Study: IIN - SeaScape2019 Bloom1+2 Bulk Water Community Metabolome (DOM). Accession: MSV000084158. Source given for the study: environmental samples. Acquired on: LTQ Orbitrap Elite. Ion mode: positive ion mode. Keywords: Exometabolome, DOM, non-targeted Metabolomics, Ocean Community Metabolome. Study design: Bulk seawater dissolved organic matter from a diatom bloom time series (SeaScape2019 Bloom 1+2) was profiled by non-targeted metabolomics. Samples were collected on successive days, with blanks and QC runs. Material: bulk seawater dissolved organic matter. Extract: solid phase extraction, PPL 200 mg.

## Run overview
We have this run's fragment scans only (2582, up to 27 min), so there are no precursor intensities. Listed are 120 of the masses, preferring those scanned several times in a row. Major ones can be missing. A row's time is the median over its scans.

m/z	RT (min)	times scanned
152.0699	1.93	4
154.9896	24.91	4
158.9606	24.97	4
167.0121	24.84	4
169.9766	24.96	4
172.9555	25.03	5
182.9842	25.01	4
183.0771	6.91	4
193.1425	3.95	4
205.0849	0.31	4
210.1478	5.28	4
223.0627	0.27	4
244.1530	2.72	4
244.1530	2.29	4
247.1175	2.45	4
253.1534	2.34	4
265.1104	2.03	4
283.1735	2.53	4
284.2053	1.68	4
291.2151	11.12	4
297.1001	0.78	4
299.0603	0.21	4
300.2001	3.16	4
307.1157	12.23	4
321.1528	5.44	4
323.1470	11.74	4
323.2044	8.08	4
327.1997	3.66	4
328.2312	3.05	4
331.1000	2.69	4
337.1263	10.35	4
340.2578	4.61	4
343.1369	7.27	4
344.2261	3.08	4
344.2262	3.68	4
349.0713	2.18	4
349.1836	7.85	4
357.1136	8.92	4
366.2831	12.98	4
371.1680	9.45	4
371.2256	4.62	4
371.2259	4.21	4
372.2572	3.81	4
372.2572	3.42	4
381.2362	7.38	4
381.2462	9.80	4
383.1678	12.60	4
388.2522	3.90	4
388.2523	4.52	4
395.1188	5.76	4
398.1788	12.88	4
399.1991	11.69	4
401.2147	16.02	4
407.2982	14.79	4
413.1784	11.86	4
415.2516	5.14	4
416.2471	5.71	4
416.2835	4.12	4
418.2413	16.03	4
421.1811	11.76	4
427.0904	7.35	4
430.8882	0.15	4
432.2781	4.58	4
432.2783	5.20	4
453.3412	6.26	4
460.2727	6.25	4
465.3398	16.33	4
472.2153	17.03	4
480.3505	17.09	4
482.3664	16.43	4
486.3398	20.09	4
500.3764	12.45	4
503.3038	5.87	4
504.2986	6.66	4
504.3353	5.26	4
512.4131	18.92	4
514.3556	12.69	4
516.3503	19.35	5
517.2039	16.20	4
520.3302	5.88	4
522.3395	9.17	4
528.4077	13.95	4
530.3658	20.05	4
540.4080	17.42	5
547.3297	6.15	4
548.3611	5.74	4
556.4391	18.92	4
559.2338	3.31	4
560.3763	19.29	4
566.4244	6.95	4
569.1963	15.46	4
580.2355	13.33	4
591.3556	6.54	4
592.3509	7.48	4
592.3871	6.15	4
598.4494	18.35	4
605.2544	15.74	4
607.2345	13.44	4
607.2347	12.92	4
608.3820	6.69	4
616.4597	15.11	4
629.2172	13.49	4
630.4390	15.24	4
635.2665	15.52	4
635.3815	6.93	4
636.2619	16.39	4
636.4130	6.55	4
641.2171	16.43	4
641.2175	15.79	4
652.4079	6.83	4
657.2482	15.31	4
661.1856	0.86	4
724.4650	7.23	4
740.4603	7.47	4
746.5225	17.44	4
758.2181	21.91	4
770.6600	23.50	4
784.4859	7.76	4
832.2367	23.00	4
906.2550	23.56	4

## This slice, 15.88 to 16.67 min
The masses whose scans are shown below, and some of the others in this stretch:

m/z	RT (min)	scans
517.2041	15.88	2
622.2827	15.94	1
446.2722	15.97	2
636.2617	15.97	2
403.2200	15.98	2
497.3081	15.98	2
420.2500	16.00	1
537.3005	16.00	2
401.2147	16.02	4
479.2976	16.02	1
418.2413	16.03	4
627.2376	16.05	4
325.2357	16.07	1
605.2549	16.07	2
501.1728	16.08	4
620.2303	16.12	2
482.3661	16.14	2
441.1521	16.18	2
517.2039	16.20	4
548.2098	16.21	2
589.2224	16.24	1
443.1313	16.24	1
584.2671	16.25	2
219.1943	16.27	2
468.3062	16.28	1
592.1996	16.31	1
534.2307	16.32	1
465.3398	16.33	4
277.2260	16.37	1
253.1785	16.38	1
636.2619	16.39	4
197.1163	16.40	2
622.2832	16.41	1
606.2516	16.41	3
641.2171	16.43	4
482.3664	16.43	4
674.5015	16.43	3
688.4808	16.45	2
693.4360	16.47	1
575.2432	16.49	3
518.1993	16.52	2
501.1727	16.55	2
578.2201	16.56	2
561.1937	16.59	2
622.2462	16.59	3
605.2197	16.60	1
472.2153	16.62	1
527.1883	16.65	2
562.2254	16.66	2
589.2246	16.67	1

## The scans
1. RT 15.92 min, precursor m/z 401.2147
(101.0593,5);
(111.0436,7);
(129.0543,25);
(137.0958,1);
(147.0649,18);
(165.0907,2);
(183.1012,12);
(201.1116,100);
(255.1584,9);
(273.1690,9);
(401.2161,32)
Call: The ion is C20H33O8+. Likely class: Carboxylic acids and derivatives.
Peak formulas, by exact mass: 101.0593: C5H9O2+; 111.0436: C6H7O2+; 129.0543: C6H9O3+; 147.0649: C6H11O4+; 183.1012: C10H15O3+; 201.1116: C10H17O4+; 255.1584: C14H23O4+; 273.1690: C14H25O5+; 401.2161: C20H33O8+ (precursor)

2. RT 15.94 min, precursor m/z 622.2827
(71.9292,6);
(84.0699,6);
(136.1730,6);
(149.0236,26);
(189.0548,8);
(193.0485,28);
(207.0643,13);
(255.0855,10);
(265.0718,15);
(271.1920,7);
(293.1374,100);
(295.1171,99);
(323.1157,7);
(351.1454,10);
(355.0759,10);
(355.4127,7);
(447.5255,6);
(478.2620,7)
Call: Ion C31H44NO12+, likely [M+NH4]+ of C31H40O12; structure open. Likely class: Carboxylic acids and derivatives.
Peak formulas, by exact mass: 149.0236: C8H5O3+; 189.0548: C11H9O3+; 193.0485: C10H9O4+; 207.0643: C11H11O4+; 255.0855: C12H15O6+; 265.0718: C16H11NO3+•; 293.1374: C16H21O5+; 295.1171: C15H19O6+; 351.1454: C21H21NO4+•

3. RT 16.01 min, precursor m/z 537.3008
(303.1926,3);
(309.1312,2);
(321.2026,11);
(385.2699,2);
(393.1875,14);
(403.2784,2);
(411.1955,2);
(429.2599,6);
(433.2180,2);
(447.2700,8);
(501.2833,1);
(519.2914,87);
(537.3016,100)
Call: Ion C27H46NaO9+, likely [M+Na]+ of C27H46O9; structure open.
Peak formulas, by exact mass: 321.2026: C17H30NaO4+; 393.1875: C19H30NaO7+; 429.2599: C24H38NaO5+; 447.2700: C24H40NaO6+ (C3H6O3 lost); 519.2914: C27H44NaO8+ (H2O lost); 537.3016: C27H46NaO9+ (precursor)

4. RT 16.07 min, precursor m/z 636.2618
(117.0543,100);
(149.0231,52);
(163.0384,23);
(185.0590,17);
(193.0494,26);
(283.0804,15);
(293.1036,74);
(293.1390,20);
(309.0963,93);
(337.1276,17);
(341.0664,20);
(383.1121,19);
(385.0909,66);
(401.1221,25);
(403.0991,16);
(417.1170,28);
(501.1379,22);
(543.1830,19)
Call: The ion is C31H42NO13+.
Peak formulas, by exact mass: 117.0543: C5H9O3+; 149.0231: C8H5O3+; 163.0384: C9H7O3+; 185.0590: C12H9O2+; 193.0494: C10H9O4+; 283.0804: C13H15O7+; 293.1036: C18H15NO3+•; 293.1390: C19H19NO2+•; 309.0963: C15H17O7+; 337.1276: C17H21O7+; 341.0664: C21H11NO4+•; 383.1121: C21H19O7+; 385.0909: C20H17O8+; 401.1221: C21H21O8+; 417.1170: C21H21O9+; 543.1830: C28H31O11+

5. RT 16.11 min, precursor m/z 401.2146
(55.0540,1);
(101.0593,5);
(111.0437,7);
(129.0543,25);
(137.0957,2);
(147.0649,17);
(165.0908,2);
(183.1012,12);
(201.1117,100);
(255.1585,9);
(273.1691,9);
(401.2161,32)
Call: The ion is C20H33O8+. Likely class: Carboxylic acids and derivatives.
Peak formulas, by exact mass: 101.0593: C5H9O2+; 111.0437: C6H7O2+; 129.0543: C6H9O3+; 147.0649: C6H11O4+; 183.1012: C10H15O3+; 201.1117: C10H17O4+; 255.1585: C14H23O4+; 273.1691: C14H25O5+; 401.2161: C20H33O8+ (precursor)

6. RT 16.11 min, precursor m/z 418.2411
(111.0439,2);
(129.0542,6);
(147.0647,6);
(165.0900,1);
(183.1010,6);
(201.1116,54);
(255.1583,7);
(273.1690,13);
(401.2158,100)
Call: The ion is C20H36NO8+. Likely class: Carboxylic acids and derivatives.
Peak formulas, by exact mass: 129.0542: C6H9O3+; 147.0647: C6H11O4+; 183.1010: C10H15O3+; 201.1116: C10H17O4+; 255.1583: C14H23O4+; 273.1690: C14H25O5+; 401.2158: C20H33O8+ (NH3 lost)

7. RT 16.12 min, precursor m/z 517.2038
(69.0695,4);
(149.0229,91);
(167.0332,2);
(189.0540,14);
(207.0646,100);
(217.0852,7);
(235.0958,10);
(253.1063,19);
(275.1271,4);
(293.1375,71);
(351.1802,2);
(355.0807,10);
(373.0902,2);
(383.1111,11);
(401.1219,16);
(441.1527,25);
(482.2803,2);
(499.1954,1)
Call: The ion is C27H33O10+.
Peak formulas, by exact mass: 149.0229: C8H5O3+; 189.0540: C11H9O3+; 207.0646: C11H11O4+; 217.0852: C13H13O3+; 235.0958: C13H15O4+; 253.1063: C13H17O5+; 293.1375: C16H21O5+; 355.0807: C19H15O7+; 383.1111: C21H19O7+; 401.1219: C21H21O8+; 441.1527: C24H25O8+ (C3H8O2 lost)

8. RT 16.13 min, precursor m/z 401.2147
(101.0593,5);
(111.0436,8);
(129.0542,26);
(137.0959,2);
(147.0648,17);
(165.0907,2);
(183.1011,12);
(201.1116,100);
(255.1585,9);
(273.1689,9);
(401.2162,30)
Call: The ion is C20H33O8+. Likely class: Carboxylic acids and derivatives.
Peak formulas, by exact mass: 101.0593: C5H9O2+; 111.0436: C6H7O2+; 129.0542: C6H9O3+; 147.0648: C6H11O4+; 183.1011: C10H15O3+; 201.1116: C10H17O4+; 255.1585: C14H23O4+; 273.1689: C14H25O5+; 401.2162: C20H33O8+ (precursor)

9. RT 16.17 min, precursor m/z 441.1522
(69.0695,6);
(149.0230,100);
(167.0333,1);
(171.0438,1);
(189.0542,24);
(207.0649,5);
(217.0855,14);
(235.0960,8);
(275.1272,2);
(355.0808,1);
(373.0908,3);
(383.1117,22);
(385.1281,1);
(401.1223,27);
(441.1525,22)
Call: The ion is C24H25O8+. Likely class: Benzene and substituted derivatives.
Peak formulas, by exact mass: 69.0695: C5H9+; 149.0230: C8H5O3+; 189.0542: C11H9O3+; 207.0649: C11H11O4+; 217.0855: C13H13O3+; 235.0960: C13H15O4+; 383.1117: C21H19O7+ (C3H6O lost); 401.1223: C21H21O8+ (C3H4 lost); 441.1525: C24H25O8+ (precursor)

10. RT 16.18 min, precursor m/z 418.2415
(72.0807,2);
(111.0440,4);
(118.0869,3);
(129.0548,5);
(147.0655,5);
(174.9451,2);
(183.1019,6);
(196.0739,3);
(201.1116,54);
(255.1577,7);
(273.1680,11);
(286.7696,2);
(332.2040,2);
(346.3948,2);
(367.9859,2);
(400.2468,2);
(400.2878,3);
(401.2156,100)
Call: The ion is C20H36NO8+. Likely class: Carboxylic acids and derivatives.
Peak formulas, by exact mass: 111.0440: C6H7O2+; 129.0548: C6H9O3+; 147.0655: C6H11O4+; 183.1019: C10H15O3+; 201.1116: C10H17O4+; 255.1577: C14H23O4+; 273.1680: C14H25O5+; 401.2156: C20H33O8+ (NH3 lost)

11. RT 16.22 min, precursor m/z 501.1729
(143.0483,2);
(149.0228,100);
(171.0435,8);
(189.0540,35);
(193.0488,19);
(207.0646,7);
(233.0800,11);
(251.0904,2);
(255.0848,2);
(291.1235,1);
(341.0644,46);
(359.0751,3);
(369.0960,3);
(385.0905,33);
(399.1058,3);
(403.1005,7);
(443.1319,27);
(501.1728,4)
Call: The ion is C26H29O10+.
Peak formulas, by exact mass: 149.0228: C8H5O3+; 171.0435: C11H7O2+; 189.0540: C11H9O3+; 193.0488: C10H9O4+; 207.0646: C11H11O4+; 233.0800: C13H13O4+; 341.0644: C18H13O7+; 385.0905: C20H17O8+; 403.1005: C20H19O9+ (C6H10O lost); 443.1319: C23H23O9+ (C3H6O lost); 501.1728: C26H29O10+ (precursor)

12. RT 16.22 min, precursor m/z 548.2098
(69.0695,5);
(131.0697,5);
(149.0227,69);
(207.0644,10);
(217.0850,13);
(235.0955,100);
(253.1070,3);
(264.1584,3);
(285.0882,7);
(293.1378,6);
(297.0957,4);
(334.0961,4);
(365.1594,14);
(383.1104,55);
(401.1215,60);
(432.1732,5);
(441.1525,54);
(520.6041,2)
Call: Ion C27H34NO11+, likely [M+NH4]+ of C27H30O11; structure open.
Peak formulas, by exact mass: 69.0695: C5H9+; 131.0697: C6H11O3+; 149.0227: C8H5O3+; 207.0644: C11H11O4+; 217.0850: C13H13O3+; 235.0955: C13H15O4+; 293.1378: C16H21O5+; 297.0957: C14H17O7+; 365.1594: C19H25O7+; 383.1104: C21H19O7+; 401.1215: C21H21O8+; 441.1525: C24H25O8+

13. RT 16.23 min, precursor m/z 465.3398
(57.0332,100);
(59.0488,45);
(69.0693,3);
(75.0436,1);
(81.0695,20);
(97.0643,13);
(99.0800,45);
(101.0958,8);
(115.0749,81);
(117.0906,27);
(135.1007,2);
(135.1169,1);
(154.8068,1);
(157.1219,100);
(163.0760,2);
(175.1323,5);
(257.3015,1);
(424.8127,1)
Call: The ion is C24H49O8+. Likely class: Organooxygen compounds.
Peak formulas, by exact mass: 57.0332: C3H5O+; 59.0488: C3H7O+; 81.0695: C6H9+; 97.0643: C6H9O+; 99.0800: C6H11O+; 101.0958: C6H13O+; 115.0749: C6H11O2+; 117.0906: C6H13O2+; 157.1219: C9H17O2+; 175.1323: C9H19O3+

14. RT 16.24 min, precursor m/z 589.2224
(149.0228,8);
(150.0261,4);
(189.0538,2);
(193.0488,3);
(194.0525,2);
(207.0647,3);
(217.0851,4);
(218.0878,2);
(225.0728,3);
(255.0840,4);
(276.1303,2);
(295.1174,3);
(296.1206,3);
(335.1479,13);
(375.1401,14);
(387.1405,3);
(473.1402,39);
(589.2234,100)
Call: Ion C28H38NaO12+, likely [M+Na]+ of C28H38O12; structure open.
Peak formulas, by exact mass: 149.0228: C8H5O3+; 189.0538: C11H9O3+; 193.0488: C10H9O4+; 207.0647: C11H11O4+; 217.0851: C13H13O3+; 225.0728: C9H14NaO5+; 255.0840: C10H16NaO6+; 295.1174: C15H19O6+; 335.1479: C18H23O6+; 375.1401: C18H24NaO7+; 387.1405: C19H24NaO7+; 473.1402: C22H26NaO10+; 589.2234: C28H38NaO12+ (precursor)

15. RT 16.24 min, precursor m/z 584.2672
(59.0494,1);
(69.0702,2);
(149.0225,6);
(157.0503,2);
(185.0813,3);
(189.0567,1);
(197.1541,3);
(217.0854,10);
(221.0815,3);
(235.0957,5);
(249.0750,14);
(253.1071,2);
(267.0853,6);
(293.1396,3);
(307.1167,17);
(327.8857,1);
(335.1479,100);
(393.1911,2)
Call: Elutes with scan 14, and together they fit one molecule, C28H38O12, as [M+Na]+ there and [M+NH4]+ here. The ion is then C28H42NO12+.
Peak formulas, by exact mass: 149.0225: C8H5O3+; 217.0854: C13H13O3+; 235.0957: C13H15O4+; 249.0750: C13H13O5+; 267.0853: C13H15O6+; 307.1167: C16H19O6+; 335.1479: C18H23O6+

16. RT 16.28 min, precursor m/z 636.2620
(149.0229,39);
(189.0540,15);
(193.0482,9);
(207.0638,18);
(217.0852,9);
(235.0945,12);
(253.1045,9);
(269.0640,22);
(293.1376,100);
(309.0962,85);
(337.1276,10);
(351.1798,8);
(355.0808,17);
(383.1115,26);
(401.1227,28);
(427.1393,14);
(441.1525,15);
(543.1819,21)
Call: Ion C31H42NO13+, likely [M+NH4]+ of C31H38O13; structure open.
Peak formulas, by exact mass: 149.0229: C8H5O3+; 189.0540: C11H9O3+; 193.0482: C10H9O4+; 207.0638: C11H11O4+; 217.0852: C13H13O3+; 269.0640: C12H13O7+; 293.1376: C16H21O5+; 309.0962: C15H17O7+; 337.1276: C17H21O7+; 351.1798: C19H27O6+; 355.0808: C19H15O7+; 383.1115: C21H19O7+; 401.1227: C21H21O8+; 441.1525: C24H25O8+

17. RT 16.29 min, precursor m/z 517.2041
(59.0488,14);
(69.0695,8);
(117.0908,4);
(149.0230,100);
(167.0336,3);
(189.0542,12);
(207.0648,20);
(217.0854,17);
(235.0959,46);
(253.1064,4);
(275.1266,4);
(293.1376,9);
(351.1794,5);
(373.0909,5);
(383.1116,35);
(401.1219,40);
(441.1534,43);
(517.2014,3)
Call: Tentative composition C27H33O10+.
Peak formulas, by exact mass: 59.0488: C3H7O+; 69.0695: C5H9+; 149.0230: C8H5O3+; 189.0542: C11H9O3+; 207.0648: C11H11O4+; 217.0854: C13H13O3+; 235.0959: C13H15O4+; 253.1064: C13H17O5+; 275.1266: C16H19O4+; 293.1376: C16H21O5+; 351.1794: C19H27O6+; 373.0909: C19H17O8+; 383.1116: C21H19O7+; 401.1219: C21H21O8+; 441.1534: C24H25O8+ (C3H8O2 lost); 517.2014: C27H33O10+ (precursor)

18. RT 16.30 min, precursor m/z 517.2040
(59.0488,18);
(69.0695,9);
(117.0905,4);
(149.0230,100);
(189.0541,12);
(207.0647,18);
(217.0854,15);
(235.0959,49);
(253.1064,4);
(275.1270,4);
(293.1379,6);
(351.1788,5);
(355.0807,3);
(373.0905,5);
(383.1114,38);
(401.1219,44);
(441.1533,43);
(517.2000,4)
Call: Tentative composition C27H33O10+.
Peak formulas, by exact mass: 59.0488: C3H7O+; 69.0695: C5H9+; 117.0905: C6H13O2+; 149.0230: C8H5O3+; 189.0541: C11H9O3+; 207.0647: C11H11O4+; 217.0854: C13H13O3+; 235.0959: C13H15O4+; 253.1064: C13H17O5+; 275.1270: C16H19O4+; 293.1379: C16H21O5+; 351.1788: C19H27O6+; 373.0905: C19H17O8+; 383.1114: C21H19O7+; 401.1219: C21H21O8+; 441.1533: C24H25O8+ (C3H8O2 lost); 517.2000: C27H33O10+ (precursor)

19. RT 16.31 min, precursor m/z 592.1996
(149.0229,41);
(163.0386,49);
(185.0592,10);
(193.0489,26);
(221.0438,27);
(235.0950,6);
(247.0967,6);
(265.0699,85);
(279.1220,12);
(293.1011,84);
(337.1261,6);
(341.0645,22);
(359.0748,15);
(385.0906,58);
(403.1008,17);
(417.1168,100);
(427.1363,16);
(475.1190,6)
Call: Tentative composition C28H34NO13+.
Peak formulas, by exact mass: 149.0229: C8H5O3+; 163.0386: C9H7O3+; 185.0592: C12H9O2+; 193.0489: C10H9O4+; 221.0438: C11H9O5+; 235.0950: C13H15O4+; 265.0699: C13H13O6+; 279.1220: C15H19O5+; 293.1011: C15H17O6+; 337.1261: C17H21O7+; 341.0645: C18H13O7+; 359.0748: C18H15O8+; 385.0906: C20H17O8+; 403.1008: C20H19O9+; 417.1168: C21H21O9+; 427.1363: C23H23O8+

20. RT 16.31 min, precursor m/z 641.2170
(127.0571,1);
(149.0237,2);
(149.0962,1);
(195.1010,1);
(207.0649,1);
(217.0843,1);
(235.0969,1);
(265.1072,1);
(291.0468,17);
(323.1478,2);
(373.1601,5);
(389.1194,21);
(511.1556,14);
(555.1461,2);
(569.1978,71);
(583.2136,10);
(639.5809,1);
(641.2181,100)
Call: Appears at about the same time as scan 16, and the two masses fit one molecule, C31H38O13, as [M+NH4]+ there and [M+Na]+ here. That would make the ion C31H38NaO13+.
Peak formulas, by exact mass: 291.0468: C12H12NaO7+; 373.1601: C19H26NaO6+; 389.1194: C18H22NaO8+; 511.1556: C25H28NaO10+; 641.2181: C31H38NaO13+ (precursor)

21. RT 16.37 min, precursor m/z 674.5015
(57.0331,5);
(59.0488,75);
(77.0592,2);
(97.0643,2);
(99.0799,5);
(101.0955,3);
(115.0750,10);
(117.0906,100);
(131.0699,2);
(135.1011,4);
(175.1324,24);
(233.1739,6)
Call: [M+NH4]+ of C33H68O12: PPG (11), CC(O)COC(C)COC(C)COC(C)COC(C)COC(C)COC(C)COC(C)COC(C)COC(C)COC(C)CO. Likely class: Organooxygen compounds.
Peak formulas, by exact mass: 57.0331: C3H5O+; 59.0488: C3H7O+; 99.0799: C6H11O+; 115.0750: C6H11O2+; 117.0906: C6H13O2+; 135.1011: C6H15O3+; 175.1324: C9H19O3+; 233.1739: C12H25O4+
Ranked candidates for C33H68O12 [M+NH4]+: PPG (11), CC(O)COC(C)COC(C)COC(C)COC(C)COC(C)COC(C)COC(C)COC(C)COC(C)COC(C)CO: 93%; none of these: 7%

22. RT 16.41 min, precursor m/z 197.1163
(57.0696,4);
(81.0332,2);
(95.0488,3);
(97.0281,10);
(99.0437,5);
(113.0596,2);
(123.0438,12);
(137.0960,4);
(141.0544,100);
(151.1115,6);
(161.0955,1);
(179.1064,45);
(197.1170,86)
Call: The ion is C11H17O3+.
Peak formulas, by exact mass: 97.0281: C5H5O2+; 99.0437: C5H7O2+ (C6H10O lost); 123.0438: C7H7O2+ (C4H10O lost); 141.0544: C7H9O3+ (C4H8 lost); 151.1115: C10H15O+ (CH2O2 lost); 179.1064: C11H15O2+ (H2O lost); 197.1170: C11H17O3+ (precursor)

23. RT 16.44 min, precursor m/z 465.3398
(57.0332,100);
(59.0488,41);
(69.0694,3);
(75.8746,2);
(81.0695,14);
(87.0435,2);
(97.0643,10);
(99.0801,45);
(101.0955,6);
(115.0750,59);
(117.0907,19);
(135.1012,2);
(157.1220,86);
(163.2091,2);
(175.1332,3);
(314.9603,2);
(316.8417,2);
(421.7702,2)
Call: The ion is C24H49O8+. Likely class: Organooxygen compounds.
Peak formulas, by exact mass: 57.0332: C3H5O+; 59.0488: C3H7O+; 81.0695: C6H9+; 97.0643: C6H9O+; 99.0801: C6H11O+; 101.0955: C6H13O+; 115.0750: C6H11O2+; 117.0907: C6H13O2+; 157.1220: C9H17O2+

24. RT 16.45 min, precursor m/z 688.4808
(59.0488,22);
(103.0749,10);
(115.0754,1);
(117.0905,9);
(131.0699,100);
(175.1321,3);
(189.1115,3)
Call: Ion C33H70NO13+, likely [M+NH4]+ of C33H66O13; structure open. Likely class: Organooxygen compounds.
Peak formulas, by exact mass: 59.0488: C3H7O+; 103.0749: C5H11O2+; 117.0905: C6H13O2+; 131.0699: C6H11O3+
Ranked candidates for C33H66O13 [M+NH4]+: CC(O)COC(C)COC(C)COC(C)COC(C)COC(C)COC(C)COC(C)COC(C)COC(C)COC(C)C(=O)O (in silico): 10%; CC(O)COC(C)COC(C)COC(C)COC(C)COC(C)COC(C)COC(C)COC(C)COC(C)COCCC(=O)O: 8%; none of these: 82%

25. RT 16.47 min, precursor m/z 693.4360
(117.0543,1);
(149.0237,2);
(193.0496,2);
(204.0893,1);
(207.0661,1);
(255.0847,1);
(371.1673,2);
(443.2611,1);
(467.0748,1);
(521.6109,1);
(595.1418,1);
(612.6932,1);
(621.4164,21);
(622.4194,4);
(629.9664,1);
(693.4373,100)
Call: Elutes with scan 24, and together they fit one molecule, C33H66O13, as [M+NH4]+ there and [M+Na]+ here. The ion is then C33H66NaO13+.
Peak formulas, by exact mass: 149.0237: C8H5O3+; 193.0496: C10H9O4+; 255.0847: C12H15O6+; 693.4373: C33H66NaO13+ (precursor)
Ranked candidates for C33H66O13 [M+Na]+: CC(O)COC(C)COC(C)COC(C)COC(C)COC(C)COC(C)COC(C)COC(C)COC(C)COCCC(=O)O: 49%; none of these: 51%

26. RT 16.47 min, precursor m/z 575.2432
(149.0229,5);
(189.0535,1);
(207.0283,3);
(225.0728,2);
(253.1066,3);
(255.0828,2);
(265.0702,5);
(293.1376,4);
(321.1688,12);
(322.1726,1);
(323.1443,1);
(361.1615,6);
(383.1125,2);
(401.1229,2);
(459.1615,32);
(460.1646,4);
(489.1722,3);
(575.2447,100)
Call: Ion C28H40NaO11+, likely [M+Na]+ of C28H40O11; structure open.
Peak formulas, by exact mass: 149.0229: C8H5O3+; 207.0283: C10H7O5+; 225.0728: C9H14NaO5+; 253.1066: C13H17O5+; 255.0828: C10H16NaO6+; 265.0702: C13H13O6+; 293.1376: C16H21O5+; 321.1688: C18H25O5+; 361.1615: C18H26NaO6+; 459.1615: C22H28NaO9+; 575.2447: C28H40NaO11+ (precursor)

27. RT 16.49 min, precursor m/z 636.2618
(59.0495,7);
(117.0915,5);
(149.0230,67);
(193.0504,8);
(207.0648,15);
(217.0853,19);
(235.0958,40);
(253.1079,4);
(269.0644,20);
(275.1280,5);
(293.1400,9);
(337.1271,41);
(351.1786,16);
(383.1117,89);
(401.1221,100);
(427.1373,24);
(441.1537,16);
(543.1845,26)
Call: Ion C31H42NO13+, likely [M+NH4]+ of C31H38O13; structure open.
Peak formulas, by exact mass: 59.0495: C3H7O+; 117.0915: C6H13O2+; 149.0230: C8H5O3+; 207.0648: C11H11O4+; 217.0853: C13H13O3+; 235.0958: C13H15O4+; 269.0644: C12H13O7+; 337.1271: C17H21O7+; 351.1786: C19H27O6+; 383.1117: C21H19O7+; 401.1221: C21H21O8+; 427.1373: C23H23O8+; 441.1537: C24H25O8+; 543.1845: C28H31O11+

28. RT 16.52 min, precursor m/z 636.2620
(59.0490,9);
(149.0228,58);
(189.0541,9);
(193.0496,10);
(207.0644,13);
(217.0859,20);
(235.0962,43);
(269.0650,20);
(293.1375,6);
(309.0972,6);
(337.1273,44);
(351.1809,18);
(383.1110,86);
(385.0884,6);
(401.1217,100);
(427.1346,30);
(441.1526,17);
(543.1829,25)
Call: Ion C31H42NO13+, likely [M+NH4]+ of C31H38O13; structure open.
Peak formulas, by exact mass: 59.0490: C3H7O+; 149.0228: C8H5O3+; 189.0541: C11H9O3+; 193.0496: C10H9O4+; 207.0644: C11H11O4+; 217.0859: C13H13O3+; 235.0962: C13H15O4+; 269.0650: C12H13O7+; 293.1375: C16H21O5+; 337.1273: C17H21O7+; 351.1809: C22H25NO3+•; 383.1110: C21H19O7+; 401.1217: C21H21O8+; 441.1526: C24H25O8+; 543.1829: C28H31O11+

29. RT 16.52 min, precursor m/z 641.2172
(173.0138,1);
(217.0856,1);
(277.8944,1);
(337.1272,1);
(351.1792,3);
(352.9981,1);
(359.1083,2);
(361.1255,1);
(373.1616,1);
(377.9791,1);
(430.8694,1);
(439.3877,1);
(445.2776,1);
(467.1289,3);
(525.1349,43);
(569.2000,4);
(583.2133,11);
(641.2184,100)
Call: This mass peaks at the same time as that of scan 16, and together they fit one molecule, C31H38O13, as [M+NH4]+ there and [M+Na]+ here. So this ion is probably C31H38NaO13+.
Peak formulas, by exact mass: 351.1792: C19H27O6+; 467.1289: C23H24NaO9+; 525.1349: C25H26NaO11+; 569.2000: C30H33O11+; 641.2184: C31H38NaO13+ (precursor)

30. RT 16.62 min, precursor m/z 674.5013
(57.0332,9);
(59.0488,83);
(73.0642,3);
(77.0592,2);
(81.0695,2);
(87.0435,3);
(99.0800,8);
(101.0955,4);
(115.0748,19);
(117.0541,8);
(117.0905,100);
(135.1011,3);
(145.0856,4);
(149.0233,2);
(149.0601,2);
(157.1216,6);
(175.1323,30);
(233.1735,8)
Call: [M+NH4]+ of C33H68O12: PPG (11), CC(O)COC(C)COC(C)COC(C)COC(C)COC(C)COC(C)COC(C)COC(C)COC(C)COC(C)CO. Likely class: Organooxygen compounds.
Peak formulas, by exact mass: 57.0332: C3H5O+; 59.0488: C3H7O+; 99.0800: C6H11O+; 101.0955: C6H13O+; 115.0748: C6H11O2+; 117.0541: C5H9O3+; 117.0905: C6H13O2+; 145.0856: C7H13O3+; 157.1216: C9H17O2+; 175.1323: C9H19O3+; 233.1735: C12H25O4+
Ranked candidates for C33H68O12 [M+NH4]+: PPG (11), CC(O)COC(C)COC(C)COC(C)COC(C)COC(C)COC(C)COC(C)COC(C)COC(C)COC(C)CO: 92%; none of these: 8%

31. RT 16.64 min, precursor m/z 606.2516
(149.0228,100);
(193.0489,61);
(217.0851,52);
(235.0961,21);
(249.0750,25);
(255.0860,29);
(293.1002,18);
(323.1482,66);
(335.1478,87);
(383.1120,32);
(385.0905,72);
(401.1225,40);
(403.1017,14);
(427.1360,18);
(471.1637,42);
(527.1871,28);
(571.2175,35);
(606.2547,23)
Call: Ion C30H40NO12+, likely [M+NH4]+ of C30H36O12; structure open.
Peak formulas, by exact mass: 149.0228: C8H5O3+; 193.0489: C10H9O4+; 217.0851: C13H13O3+; 235.0961: C13H15O4+; 249.0750: C13H13O5+; 255.0860: C12H15O6+; 293.1002: C15H17O6+; 323.1482: C17H23O6+; 335.1478: C18H23O6+; 383.1120: C21H19O7+; 385.0905: C20H17O8+; 401.1225: C21H21O8+; 403.1017: C20H19O9+; 427.1360: C23H23O8+; 471.1637: C25H27O9+; 571.2175: C30H35O11+ (H2O + NH3 lost); 606.2547: C30H40NO12+ (precursor)

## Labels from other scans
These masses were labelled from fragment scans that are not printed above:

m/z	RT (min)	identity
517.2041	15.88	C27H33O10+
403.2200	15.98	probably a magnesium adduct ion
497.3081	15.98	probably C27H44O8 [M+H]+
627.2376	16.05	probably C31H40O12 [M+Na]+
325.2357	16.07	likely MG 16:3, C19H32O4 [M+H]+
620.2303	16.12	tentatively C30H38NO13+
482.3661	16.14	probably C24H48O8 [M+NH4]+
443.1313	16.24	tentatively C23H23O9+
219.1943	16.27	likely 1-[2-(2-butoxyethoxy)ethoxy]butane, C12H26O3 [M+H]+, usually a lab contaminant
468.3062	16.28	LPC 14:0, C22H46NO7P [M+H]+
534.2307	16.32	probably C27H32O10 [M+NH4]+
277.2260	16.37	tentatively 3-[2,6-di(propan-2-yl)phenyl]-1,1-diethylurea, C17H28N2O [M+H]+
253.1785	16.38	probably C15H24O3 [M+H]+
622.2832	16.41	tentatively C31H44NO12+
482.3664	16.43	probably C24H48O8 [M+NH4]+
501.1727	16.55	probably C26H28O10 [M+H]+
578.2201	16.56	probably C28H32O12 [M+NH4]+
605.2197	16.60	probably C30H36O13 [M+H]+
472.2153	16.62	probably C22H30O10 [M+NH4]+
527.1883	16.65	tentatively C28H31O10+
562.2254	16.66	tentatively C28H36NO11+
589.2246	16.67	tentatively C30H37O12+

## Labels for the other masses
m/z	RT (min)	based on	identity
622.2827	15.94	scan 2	probably C31H40O12 [M+NH4]+
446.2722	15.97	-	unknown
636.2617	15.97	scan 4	C31H42NO13+
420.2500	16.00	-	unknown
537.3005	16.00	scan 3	probably C27H46O9 [M+Na]+
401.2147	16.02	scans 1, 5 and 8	C20H33O8+
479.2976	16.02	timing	probably [M+H-H2O]+ of the molecule that gives 497.3081 (C27H44O8)
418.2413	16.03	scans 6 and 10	C20H36NO8+
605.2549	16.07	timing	probably [M+H]+ of the molecule that gives 627.2376 (C31H40O12)
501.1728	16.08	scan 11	C26H29O10+
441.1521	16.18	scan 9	C24H25O8+
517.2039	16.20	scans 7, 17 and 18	C27H33O10+
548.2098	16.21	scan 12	probably C27H30O11 [M+NH4]+
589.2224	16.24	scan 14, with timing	probably [M+Na]+ of the molecule that gives 584.2671 (C28H38O12)
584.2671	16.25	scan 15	probably C28H38O12 [M+NH4]+
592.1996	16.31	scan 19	tentatively C28H34NO13+
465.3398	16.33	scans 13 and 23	C24H49O8+
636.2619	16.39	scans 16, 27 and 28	probably C31H38O13 [M+NH4]+
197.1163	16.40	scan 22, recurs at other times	C11H17O3+ (perhaps background, or a peak's tail)
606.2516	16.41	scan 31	probably C30H36O12 [M+NH4]+
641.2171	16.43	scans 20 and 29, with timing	probably [M+Na]+ of the molecule that gives 636.2619 (C31H38O13)
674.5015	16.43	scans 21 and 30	PPG (11), C33H68O12 [M+NH4]+, usually a lab contaminant
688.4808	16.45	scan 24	probably C33H66O13 [M+NH4]+
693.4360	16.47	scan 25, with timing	probably [M+Na]+ of the molecule that gives 688.4808 (C33H66O13)
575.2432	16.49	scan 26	probably C28H40O11 [M+Na]+
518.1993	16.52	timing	probably [M+NH4]+ of the molecule that gives 501.1727 (C26H28O10)
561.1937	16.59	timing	probably [M+H]+ of the molecule that gives 578.2201 (C28H32O12)
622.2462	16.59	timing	probably [M+NH4]+ of the molecule that gives 605.2197 (C30H36O13)

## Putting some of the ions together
- At 15.98 min, 2 masses probably come from one molecule, C27H44O8: 497.3081 [M+H]+ and 479.2976 [M+H-H2O]+.
- At 16.05 min, 2 masses probably come from one molecule, C31H40O12: 627.2376 [M+Na]+ and 605.2549 [M+H]+.
- At 16.25 min, 2 masses probably come from one molecule, C28H38O12: 584.2671 [M+NH4]+ and 589.2224 [M+Na]+.
- At 16.39 min, 2 masses probably come from one molecule, C31H38O13: 636.2619 [M+NH4]+ and 641.2171 [M+Na]+.
- At 16.45 min, 2 masses probably come from one molecule, C33H66O13: 688.4808 [M+NH4]+ and 693.4360 [M+Na]+.
- At 16.55 min, 2 masses probably come from one molecule, C26H28O10: 501.1727 [M+H]+ and 518.1993 [M+NH4]+.
- At 16.56 min, 2 masses probably come from one molecule, C28H32O12: 578.2201 [M+NH4]+ and 561.1937 [M+H]+.
- At 16.60 min, 2 masses probably come from one molecule, C30H36O13: 605.2197 [M+H]+ and 622.2462 [M+NH4]+.